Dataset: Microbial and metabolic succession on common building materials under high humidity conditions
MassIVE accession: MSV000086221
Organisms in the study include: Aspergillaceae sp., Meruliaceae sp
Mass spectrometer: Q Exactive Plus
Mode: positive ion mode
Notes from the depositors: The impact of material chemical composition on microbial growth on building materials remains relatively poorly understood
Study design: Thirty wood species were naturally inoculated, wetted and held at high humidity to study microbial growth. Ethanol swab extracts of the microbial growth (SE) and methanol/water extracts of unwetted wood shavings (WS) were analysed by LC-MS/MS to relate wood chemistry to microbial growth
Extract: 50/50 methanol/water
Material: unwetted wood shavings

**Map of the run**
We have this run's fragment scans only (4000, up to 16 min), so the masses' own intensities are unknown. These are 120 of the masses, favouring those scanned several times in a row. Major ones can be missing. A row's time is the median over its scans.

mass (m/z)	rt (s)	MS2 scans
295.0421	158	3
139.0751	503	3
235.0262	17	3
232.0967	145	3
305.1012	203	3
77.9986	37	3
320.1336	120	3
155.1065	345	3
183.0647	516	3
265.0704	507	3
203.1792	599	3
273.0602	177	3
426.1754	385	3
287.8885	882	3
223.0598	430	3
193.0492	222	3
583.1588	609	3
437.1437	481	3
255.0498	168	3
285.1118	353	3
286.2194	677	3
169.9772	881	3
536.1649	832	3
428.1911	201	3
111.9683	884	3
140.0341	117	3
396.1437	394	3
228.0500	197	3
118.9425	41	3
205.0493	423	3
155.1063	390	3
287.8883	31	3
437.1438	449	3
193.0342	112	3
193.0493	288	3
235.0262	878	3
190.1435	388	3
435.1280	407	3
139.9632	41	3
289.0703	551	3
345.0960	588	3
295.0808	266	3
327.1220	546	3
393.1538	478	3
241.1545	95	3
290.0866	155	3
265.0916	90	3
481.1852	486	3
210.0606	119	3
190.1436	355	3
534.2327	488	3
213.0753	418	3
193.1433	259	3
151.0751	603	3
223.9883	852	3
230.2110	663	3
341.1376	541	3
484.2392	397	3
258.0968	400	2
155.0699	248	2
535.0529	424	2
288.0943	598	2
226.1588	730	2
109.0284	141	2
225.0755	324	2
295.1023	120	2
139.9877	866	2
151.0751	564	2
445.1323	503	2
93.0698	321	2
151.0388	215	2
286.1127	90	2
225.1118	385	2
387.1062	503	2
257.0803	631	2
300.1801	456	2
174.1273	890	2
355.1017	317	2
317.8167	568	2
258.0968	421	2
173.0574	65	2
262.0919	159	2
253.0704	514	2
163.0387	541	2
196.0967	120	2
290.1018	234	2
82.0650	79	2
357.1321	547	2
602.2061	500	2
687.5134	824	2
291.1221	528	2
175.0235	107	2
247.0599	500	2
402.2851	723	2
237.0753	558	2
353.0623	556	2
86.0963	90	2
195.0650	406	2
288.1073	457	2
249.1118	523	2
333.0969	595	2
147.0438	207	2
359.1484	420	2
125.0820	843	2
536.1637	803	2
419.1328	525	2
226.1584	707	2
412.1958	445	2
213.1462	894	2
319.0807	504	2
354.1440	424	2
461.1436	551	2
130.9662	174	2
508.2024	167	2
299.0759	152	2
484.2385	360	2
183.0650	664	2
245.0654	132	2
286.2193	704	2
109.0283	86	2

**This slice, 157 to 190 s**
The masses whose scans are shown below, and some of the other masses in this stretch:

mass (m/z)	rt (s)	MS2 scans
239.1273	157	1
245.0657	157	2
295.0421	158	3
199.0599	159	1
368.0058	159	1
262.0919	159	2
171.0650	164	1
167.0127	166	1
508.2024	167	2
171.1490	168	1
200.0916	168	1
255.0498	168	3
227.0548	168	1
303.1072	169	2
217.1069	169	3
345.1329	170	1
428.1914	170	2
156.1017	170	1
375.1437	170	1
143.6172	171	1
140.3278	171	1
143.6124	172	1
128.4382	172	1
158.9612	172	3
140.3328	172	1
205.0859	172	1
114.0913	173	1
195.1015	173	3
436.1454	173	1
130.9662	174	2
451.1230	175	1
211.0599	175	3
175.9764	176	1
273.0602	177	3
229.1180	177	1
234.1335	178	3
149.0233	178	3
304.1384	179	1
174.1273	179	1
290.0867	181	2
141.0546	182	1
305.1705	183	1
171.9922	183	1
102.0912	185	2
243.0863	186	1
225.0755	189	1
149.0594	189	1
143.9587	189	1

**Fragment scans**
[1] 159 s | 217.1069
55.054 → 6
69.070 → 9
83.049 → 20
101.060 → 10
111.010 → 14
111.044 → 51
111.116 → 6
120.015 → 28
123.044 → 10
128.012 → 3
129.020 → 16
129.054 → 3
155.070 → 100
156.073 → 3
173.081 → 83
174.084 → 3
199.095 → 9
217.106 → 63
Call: The ion is C10H17O5+. Confidence 0.99.
Peak formulas, by exact mass: 55.054 C4H7+; 69.070 C5H9+; 83.049 C5H7O+; 101.060 C5H9O2+; 111.044 C6H7O2+; 111.116 C8H15+; 123.044 C7H7O2+; 155.070 C8H11O3+; 173.081 C8H13O4+; 199.095 C10H15O4+; 217.106 precursor

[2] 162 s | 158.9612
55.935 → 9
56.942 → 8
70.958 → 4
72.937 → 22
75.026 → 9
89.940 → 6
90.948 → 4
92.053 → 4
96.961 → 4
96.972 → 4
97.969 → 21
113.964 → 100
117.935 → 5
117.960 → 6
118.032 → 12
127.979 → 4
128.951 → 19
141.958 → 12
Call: Likely inorganic or metal-containing ion. Confidence 0.80.

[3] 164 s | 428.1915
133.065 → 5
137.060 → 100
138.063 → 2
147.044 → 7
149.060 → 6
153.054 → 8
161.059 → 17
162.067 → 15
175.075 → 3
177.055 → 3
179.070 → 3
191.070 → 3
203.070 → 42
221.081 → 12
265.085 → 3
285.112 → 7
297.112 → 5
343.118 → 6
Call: Likely formula C20H26O9 ([M+NH4]+, ion C20H30NO9+). Confidence 0.99.
Possible structures for C20H26O9 [M+NH4]+ (probability): 0.49 COc1cc(C(O)C(CO)Oc2ccc(C(O)C(O)CO)cc2OC)ccc1O; 0.51 not listed
Peak formulas, by exact mass: 133.065 C9H9O+; 137.060 C8H9O2+; 147.044 C9H7O2+; 149.060 C9H9O2+; 153.054 C8H9O3+; 161.059 C10H9O2+; 162.067 C10H10O2+•; 203.070 C12H11O3+; 221.081 C12H13O4+; 285.112 C17H17O4+; 297.112 C18H17O4+; 343.118 C19H19O6+

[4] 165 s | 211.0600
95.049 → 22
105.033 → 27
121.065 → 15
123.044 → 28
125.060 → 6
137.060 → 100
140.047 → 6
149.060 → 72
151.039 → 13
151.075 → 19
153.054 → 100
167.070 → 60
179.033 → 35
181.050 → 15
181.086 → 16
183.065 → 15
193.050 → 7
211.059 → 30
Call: The ion is C10H11O5+. Confidence 0.99.
Peak formulas, by exact mass: 95.049 C6H7O+; 105.033 C7H5O+; 121.065 C8H9O+; 123.044 C7H7O2+; 125.060 C7H9O2+; 137.060 C8H9O2+; 149.060 C9H9O2+; 151.039 C8H7O3+; 153.054 C8H9O3+; 167.070 C9H11O3+; 179.033 C9H7O4+; 181.050 C9H9O4+; 183.065 C9H11O4+; 193.050 C10H9O4+; 211.059 precursor

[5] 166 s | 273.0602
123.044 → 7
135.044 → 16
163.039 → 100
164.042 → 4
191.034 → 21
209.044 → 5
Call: The ion is C11H13O8+. Confidence 0.99. Class: Phenylpropanoic acids.
Peak formulas, by exact mass: 123.044 C7H7O2+; 135.044 C8H7O2+; 163.039 C9H7O3+; 191.034 C10H7O4+; 209.044 C10H9O5+

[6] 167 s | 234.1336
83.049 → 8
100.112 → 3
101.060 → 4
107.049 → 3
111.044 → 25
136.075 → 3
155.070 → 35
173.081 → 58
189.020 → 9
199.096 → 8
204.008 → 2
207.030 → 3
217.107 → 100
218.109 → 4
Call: The ion is C10H20NO5+. Confidence 1.00.
Peak formulas, by exact mass: 83.049 C5H7O+; 111.044 C6H7O2+; 155.070 C8H11O3+; 173.081 C8H13O4+; 199.096 C10H15O4+; 217.107 C10H17O5+

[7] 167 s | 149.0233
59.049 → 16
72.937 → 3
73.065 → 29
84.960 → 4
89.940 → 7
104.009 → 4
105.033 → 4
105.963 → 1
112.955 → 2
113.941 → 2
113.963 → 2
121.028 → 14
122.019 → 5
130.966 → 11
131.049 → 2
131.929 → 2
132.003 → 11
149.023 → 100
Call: Ion formula probably C8H5O3+. This ion alone may not settle the call.

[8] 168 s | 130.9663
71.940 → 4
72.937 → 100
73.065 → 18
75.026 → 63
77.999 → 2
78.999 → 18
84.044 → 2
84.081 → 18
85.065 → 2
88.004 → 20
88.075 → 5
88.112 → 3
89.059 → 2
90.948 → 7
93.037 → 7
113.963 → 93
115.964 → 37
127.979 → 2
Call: Probably not a sample metabolite as such: iron adduct ion, FeC2H5NO2+. Confidence 0.97.

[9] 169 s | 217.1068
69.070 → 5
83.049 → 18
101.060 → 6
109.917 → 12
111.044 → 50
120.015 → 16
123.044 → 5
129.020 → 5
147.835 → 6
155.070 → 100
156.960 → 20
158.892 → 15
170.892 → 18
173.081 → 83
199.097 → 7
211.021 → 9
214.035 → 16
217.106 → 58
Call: [M+H]+ of C10H16O5; best candidate, uncertain: Lactone G (AA-DEG), O=C1CCCCC(=O)OCCOCCO1. This scan alone may not settle the call. Confidence 0.58.
Possible structures for C10H16O5 [M+H]+ (probability): 0.58 Lactone G (AA-DEG), O=C1CCCCC(=O)OCCOCCO1; 0.42 not listed
Peak formulas, by exact mass: 69.070 C5H9+; 83.049 C5H7O+; 101.060 C5H9O2+; 111.044 C6H7O2+; 123.044 C7H7O2+; 155.070 C8H11O3+; 173.081 C8H13O4+; 217.106 precursor

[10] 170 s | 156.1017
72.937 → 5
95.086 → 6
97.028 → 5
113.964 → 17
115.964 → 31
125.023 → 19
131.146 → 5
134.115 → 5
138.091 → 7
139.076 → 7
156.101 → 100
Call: Ion formula probably C8H14NO2+.

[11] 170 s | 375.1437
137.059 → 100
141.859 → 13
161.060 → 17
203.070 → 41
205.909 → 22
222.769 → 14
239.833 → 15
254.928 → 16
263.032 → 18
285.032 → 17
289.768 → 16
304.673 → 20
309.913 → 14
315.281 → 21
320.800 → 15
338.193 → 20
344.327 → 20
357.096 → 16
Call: Likely formula C20H22O7 ([M+H]+, ion C20H23O7+). Some main peaks are unassigned, so the spectrum may be mixed.

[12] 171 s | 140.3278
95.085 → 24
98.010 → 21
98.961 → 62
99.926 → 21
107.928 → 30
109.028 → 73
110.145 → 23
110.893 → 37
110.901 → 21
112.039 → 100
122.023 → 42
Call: No formula scored well. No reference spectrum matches.

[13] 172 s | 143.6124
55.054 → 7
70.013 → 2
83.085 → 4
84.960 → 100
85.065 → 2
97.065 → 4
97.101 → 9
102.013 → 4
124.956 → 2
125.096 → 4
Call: No formula scored well. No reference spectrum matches.

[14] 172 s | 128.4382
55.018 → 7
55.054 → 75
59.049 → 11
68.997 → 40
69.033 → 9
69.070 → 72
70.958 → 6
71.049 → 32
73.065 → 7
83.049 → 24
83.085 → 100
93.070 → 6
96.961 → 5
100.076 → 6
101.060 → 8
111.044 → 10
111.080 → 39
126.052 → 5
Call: No formula scored well. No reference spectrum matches.

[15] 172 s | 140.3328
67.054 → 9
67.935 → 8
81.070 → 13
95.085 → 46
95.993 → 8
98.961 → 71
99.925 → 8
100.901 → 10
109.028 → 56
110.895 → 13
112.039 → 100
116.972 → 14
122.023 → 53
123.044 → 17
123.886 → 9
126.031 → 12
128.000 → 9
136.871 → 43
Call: No formula scored well. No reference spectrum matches.

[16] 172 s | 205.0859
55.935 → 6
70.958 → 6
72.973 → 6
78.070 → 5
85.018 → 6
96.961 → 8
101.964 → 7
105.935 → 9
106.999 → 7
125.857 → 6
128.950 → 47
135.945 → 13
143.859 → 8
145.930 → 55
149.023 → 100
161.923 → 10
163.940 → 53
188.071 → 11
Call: Ion formula probably C12H13O3+. Some main peaks are unassigned, so the spectrum may be mixed.

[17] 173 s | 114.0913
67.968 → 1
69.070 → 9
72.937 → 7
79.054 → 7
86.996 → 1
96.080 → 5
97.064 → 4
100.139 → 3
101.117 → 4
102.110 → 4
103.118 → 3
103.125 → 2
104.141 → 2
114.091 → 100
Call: Likely formula C6H11NO ([M+H]+, ion C6H12NO+).

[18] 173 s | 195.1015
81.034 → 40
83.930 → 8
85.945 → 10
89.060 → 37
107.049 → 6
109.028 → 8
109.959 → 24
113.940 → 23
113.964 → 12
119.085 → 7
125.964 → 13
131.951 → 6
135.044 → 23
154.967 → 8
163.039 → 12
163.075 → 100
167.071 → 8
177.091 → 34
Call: Likely formula C11H14O3 ([M+H]+, ion C11H15O3+). Confidence 0.90.
Peak formulas, by exact mass: 81.034 C5H5O+; 107.049 C7H7O+; 109.028 C6H5O2+; 119.085 C9H11+; 135.044 C8H7O2+; 163.075 C10H11O2+; 167.071 C9H11O3+; 177.091 C11H13O2+

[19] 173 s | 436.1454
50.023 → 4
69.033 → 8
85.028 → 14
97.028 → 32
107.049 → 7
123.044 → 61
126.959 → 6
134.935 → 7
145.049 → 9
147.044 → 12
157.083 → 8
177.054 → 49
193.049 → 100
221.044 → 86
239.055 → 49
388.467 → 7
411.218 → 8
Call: Likely formula C17H22O12 ([M+NH4]+, ion C17H26NO12+). Confidence 0.75.
Peak formulas, by exact mass: 69.033 C4H5O+; 85.028 C4H5O2+; 97.028 C5H5O2+; 107.049 C7H7O+; 123.044 C7H7O2+; 145.049 C6H9O4+; 147.044 C9H7O2+; 177.054 C10H9O3+; 193.049 C10H9O4+; 221.044 C11H9O5+; 239.055 C11H11O6+

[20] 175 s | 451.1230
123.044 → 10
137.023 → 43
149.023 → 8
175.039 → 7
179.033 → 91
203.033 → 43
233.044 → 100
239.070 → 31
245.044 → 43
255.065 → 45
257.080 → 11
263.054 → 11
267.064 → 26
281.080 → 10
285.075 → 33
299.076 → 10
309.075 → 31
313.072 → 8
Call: Ion formula probably C21H23O11+. Confidence 0.82.
Peak formulas, by exact mass: 123.044 C7H7O2+; 137.023 C7H5O3+; 149.023 C8H5O3+; 175.039 C10H7O3+; 179.033 C9H7O4+; 203.033 C11H7O4+; 233.044 C12H9O5+; 239.070 C15H11O3+; 245.044 C13H9O5+; 255.065 C15H11O4+; 257.080 C15H13O4+; 263.054 C13H11O6+; 267.064 C16H11O4+; 281.080 C17H13O4+; 285.075 C16H13O5+; 299.076 C13H15O8+; 309.075 C18H13O5+

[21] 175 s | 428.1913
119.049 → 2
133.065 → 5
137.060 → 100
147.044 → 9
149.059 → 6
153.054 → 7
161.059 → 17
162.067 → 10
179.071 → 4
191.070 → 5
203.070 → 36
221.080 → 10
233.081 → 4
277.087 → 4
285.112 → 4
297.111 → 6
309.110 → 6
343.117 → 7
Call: Likely formula C20H26O9 ([M+NH4]+, ion C20H30NO9+). Confidence 0.99.
Possible structures for C20H26O9 [M+NH4]+ (probability): 0.49 COc1cc(C(O)C(CO)Oc2ccc(C(O)C(O)CO)cc2OC)ccc1O; 0.51 not listed
Peak formulas, by exact mass: 133.065 C9H9O+; 137.060 C8H9O2+; 147.044 C9H7O2+; 149.059 C9H9O2+; 153.054 C8H9O3+; 161.059 C10H9O2+; 162.067 C10H10O2+•; 179.071 C10H11O3+; 191.070 C11H11O3+; 203.070 C12H11O3+; 221.080 C12H13O4+; 233.081 C13H13O4+; 285.112 C17H17O4+; 297.111 C18H17O4+; 309.110 C19H17O4+; 343.117 C19H19O6+

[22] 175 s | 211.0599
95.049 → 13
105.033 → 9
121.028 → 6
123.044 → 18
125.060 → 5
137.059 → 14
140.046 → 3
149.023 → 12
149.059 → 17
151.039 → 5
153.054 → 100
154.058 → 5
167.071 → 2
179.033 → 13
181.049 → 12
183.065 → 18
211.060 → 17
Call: The ion is C10H11O5+. Confidence 0.99.
Peak formulas, by exact mass: 95.049 C6H7O+; 105.033 C7H5O+; 121.028 C7H5O2+; 123.044 C7H7O2+; 125.060 C7H9O2+; 137.059 C8H9O2+; 149.023 C8H5O3+; 149.059 C9H9O2+; 151.039 C8H7O3+; 153.054 C8H9O3+; 179.033 C9H7O4+; 181.049 C9H9O4+; 183.065 C9H11O4+; 211.060 precursor

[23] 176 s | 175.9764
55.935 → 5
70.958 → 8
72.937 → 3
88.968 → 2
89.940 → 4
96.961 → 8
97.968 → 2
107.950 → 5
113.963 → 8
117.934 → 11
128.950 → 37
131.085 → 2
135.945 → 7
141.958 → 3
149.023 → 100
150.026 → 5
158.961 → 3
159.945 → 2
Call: Likely inorganic or metal-containing ion. Confidence 0.80.

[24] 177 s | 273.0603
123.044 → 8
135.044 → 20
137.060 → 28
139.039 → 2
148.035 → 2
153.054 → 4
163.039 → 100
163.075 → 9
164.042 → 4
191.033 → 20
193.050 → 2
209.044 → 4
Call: The ion is C11H13O8+. Confidence 0.99. Class: Phenylpropanoic acids.
Peak formulas, by exact mass: 123.044 C7H7O2+; 135.044 C8H7O2+; 137.060 C8H9O2+; 163.039 C9H7O3+; 191.033 C10H7O4+; 209.044 C10H9O5+

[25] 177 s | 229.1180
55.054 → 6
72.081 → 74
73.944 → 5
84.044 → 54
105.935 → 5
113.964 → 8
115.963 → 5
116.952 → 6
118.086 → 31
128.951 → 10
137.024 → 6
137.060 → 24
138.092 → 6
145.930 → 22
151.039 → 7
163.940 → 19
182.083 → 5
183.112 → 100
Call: The ion is C10H17N2O4+. Confidence 1.00. Class: Carboxylic acids and derivatives.
Possible structures (probability): 0.18 H-glu-val-oh, CC(C)C(NC(=O)C(N)CCC(=O)O)C(=O)O as [M+H-H2O]+; 0.15 Pyroglutamylvaline, CC(C)C(NC(=O)C1CCC(=O)N1)C(=O)O as [M+H]+; 0.67 not listed
Peak formulas, by exact mass: 55.054 C4H7+; 72.081 C4H10N+; 84.044 C4H6NO+; 118.086 C5H12NO2+; 137.024 C7H5O3+; 137.060 C8H9O2+; 138.092 C8H12NO+; 151.039 C8H7O3+; 183.112 C9H15N2O2+

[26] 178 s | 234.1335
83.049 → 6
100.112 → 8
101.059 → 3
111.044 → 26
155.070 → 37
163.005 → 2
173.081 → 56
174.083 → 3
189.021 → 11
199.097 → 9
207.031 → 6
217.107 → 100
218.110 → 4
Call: The ion is C10H20NO5+. Confidence 1.00.
Peak formulas, by exact mass: 83.049 C5H7O+; 111.044 C6H7O2+; 155.070 C8H11O3+; 173.081 C8H13O4+; 199.097 C10H15O4+; 217.107 C10H17O5+

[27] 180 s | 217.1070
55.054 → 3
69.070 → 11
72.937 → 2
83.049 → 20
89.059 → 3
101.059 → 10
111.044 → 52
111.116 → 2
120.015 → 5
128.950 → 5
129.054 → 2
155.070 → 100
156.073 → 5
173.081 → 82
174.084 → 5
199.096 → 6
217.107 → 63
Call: The ion is C10H17O5+. Confidence 0.99.
Peak formulas, by exact mass: 69.070 C5H9+; 83.049 C5H7O+; 101.059 C5H9O2+; 111.044 C6H7O2+; 155.070 C8H11O3+; 173.081 C8H13O4+; 199.096 C10H15O4+; 217.107 precursor

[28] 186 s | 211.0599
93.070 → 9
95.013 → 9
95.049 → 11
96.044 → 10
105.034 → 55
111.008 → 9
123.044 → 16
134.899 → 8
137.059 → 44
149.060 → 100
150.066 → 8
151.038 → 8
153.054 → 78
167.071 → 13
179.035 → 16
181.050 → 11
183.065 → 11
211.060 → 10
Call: The ion is C10H11O5+. Confidence 0.99.
Peak formulas, by exact mass: 93.070 C7H9+; 95.013 C5H3O2+; 95.049 C6H7O+; 105.034 C7H5O+; 111.008 C5H3O3+; 123.044 C7H7O2+; 137.059 C8H9O2+; 149.060 C9H9O2+; 151.038 C8H7O3+; 153.054 C8H9O3+; 167.071 C9H11O3+; 179.035 C9H7O4+; 183.065 C9H11O4+; 211.060 precursor

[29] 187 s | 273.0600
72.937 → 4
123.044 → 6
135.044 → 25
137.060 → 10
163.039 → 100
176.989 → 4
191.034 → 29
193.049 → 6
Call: The ion is C11H13O8+. Confidence 0.99. Class: Phenylpropanoic acids.
Peak formulas, by exact mass: 123.044 C7H7O2+; 135.044 C8H7O2+; 137.060 C8H9O2+; 163.039 C9H7O3+; 191.034 C10H7O4+; 193.049 C10H9O4+

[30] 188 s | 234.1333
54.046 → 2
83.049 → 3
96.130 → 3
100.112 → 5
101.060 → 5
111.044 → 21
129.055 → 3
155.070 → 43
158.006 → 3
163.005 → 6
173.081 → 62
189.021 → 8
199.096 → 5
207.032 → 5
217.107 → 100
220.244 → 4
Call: The ion is C10H20NO5+. Confidence 1.00.
Peak formulas, by exact mass: 101.060 C5H9O2+; 111.044 C6H7O2+; 155.070 C8H11O3+; 173.081 C8H13O4+; 199.096 C10H15O4+; 217.107 C10H17O5+

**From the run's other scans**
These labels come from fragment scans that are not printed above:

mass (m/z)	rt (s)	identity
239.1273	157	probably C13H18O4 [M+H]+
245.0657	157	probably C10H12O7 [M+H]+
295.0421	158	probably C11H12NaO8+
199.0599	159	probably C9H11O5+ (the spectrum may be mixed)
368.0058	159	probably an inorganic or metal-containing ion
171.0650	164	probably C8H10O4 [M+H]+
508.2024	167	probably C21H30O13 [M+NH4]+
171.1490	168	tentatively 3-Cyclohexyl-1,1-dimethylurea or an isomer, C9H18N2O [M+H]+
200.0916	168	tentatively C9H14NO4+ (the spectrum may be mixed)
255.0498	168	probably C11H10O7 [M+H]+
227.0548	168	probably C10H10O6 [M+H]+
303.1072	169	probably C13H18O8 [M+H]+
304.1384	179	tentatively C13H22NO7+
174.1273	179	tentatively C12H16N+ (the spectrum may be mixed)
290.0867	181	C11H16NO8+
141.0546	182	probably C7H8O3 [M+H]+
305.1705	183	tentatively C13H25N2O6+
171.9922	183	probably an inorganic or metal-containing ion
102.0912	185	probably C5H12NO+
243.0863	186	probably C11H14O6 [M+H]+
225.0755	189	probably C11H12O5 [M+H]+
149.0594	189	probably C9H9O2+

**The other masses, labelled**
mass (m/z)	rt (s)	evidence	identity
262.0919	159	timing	probably [M+NH4]+ of the molecule that gives 245.0657 (C10H12O7)
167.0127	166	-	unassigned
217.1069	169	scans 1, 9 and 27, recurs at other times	tentatively Lactone G (AA-DEG), C10H16O5 [M+H]+, usually a lab contaminant (perhaps background, or a peak's tail)
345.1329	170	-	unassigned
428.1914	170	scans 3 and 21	probably C20H26O9 [M+NH4]+
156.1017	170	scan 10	tentatively C8H14NO2+
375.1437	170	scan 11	probably C20H22O7 [M+H]+ (the spectrum may be mixed)
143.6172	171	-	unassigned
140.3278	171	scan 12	unassigned
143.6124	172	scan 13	unassigned
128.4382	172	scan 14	unassigned
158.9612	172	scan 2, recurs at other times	probably an inorganic or metal-containing ion (perhaps background, or a peak's tail)
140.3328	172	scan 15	unassigned
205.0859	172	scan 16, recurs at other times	tentatively C12H13O3+ (the spectrum may be mixed) (perhaps background, or a peak's tail)
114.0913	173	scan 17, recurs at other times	probably C6H11NO [M+H]+ (perhaps background, or a peak's tail)
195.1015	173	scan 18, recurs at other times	probably C11H14O3 [M+H]+ (perhaps background, or a peak's tail)
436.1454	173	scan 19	probably C17H22O12 [M+NH4]+
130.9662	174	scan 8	probably an iron adduct ion
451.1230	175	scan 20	tentatively C21H23O11+
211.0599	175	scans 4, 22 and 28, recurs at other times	C10H11O5+ (perhaps background, or a peak's tail)
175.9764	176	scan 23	probably an inorganic or metal-containing ion
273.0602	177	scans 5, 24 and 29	C11H13O8+
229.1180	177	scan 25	C10H17N2O4+
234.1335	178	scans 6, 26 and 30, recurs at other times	C10H20NO5+ (perhaps background, or a peak's tail)
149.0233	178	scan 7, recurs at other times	tentatively C8H5O3+ (perhaps background, or a peak's tail)
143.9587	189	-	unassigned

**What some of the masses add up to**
- At 157 s, 2 masses probably come from one molecule, C10H12O7: 245.0657 [M+H]+ and 262.0919 [M+NH4]+.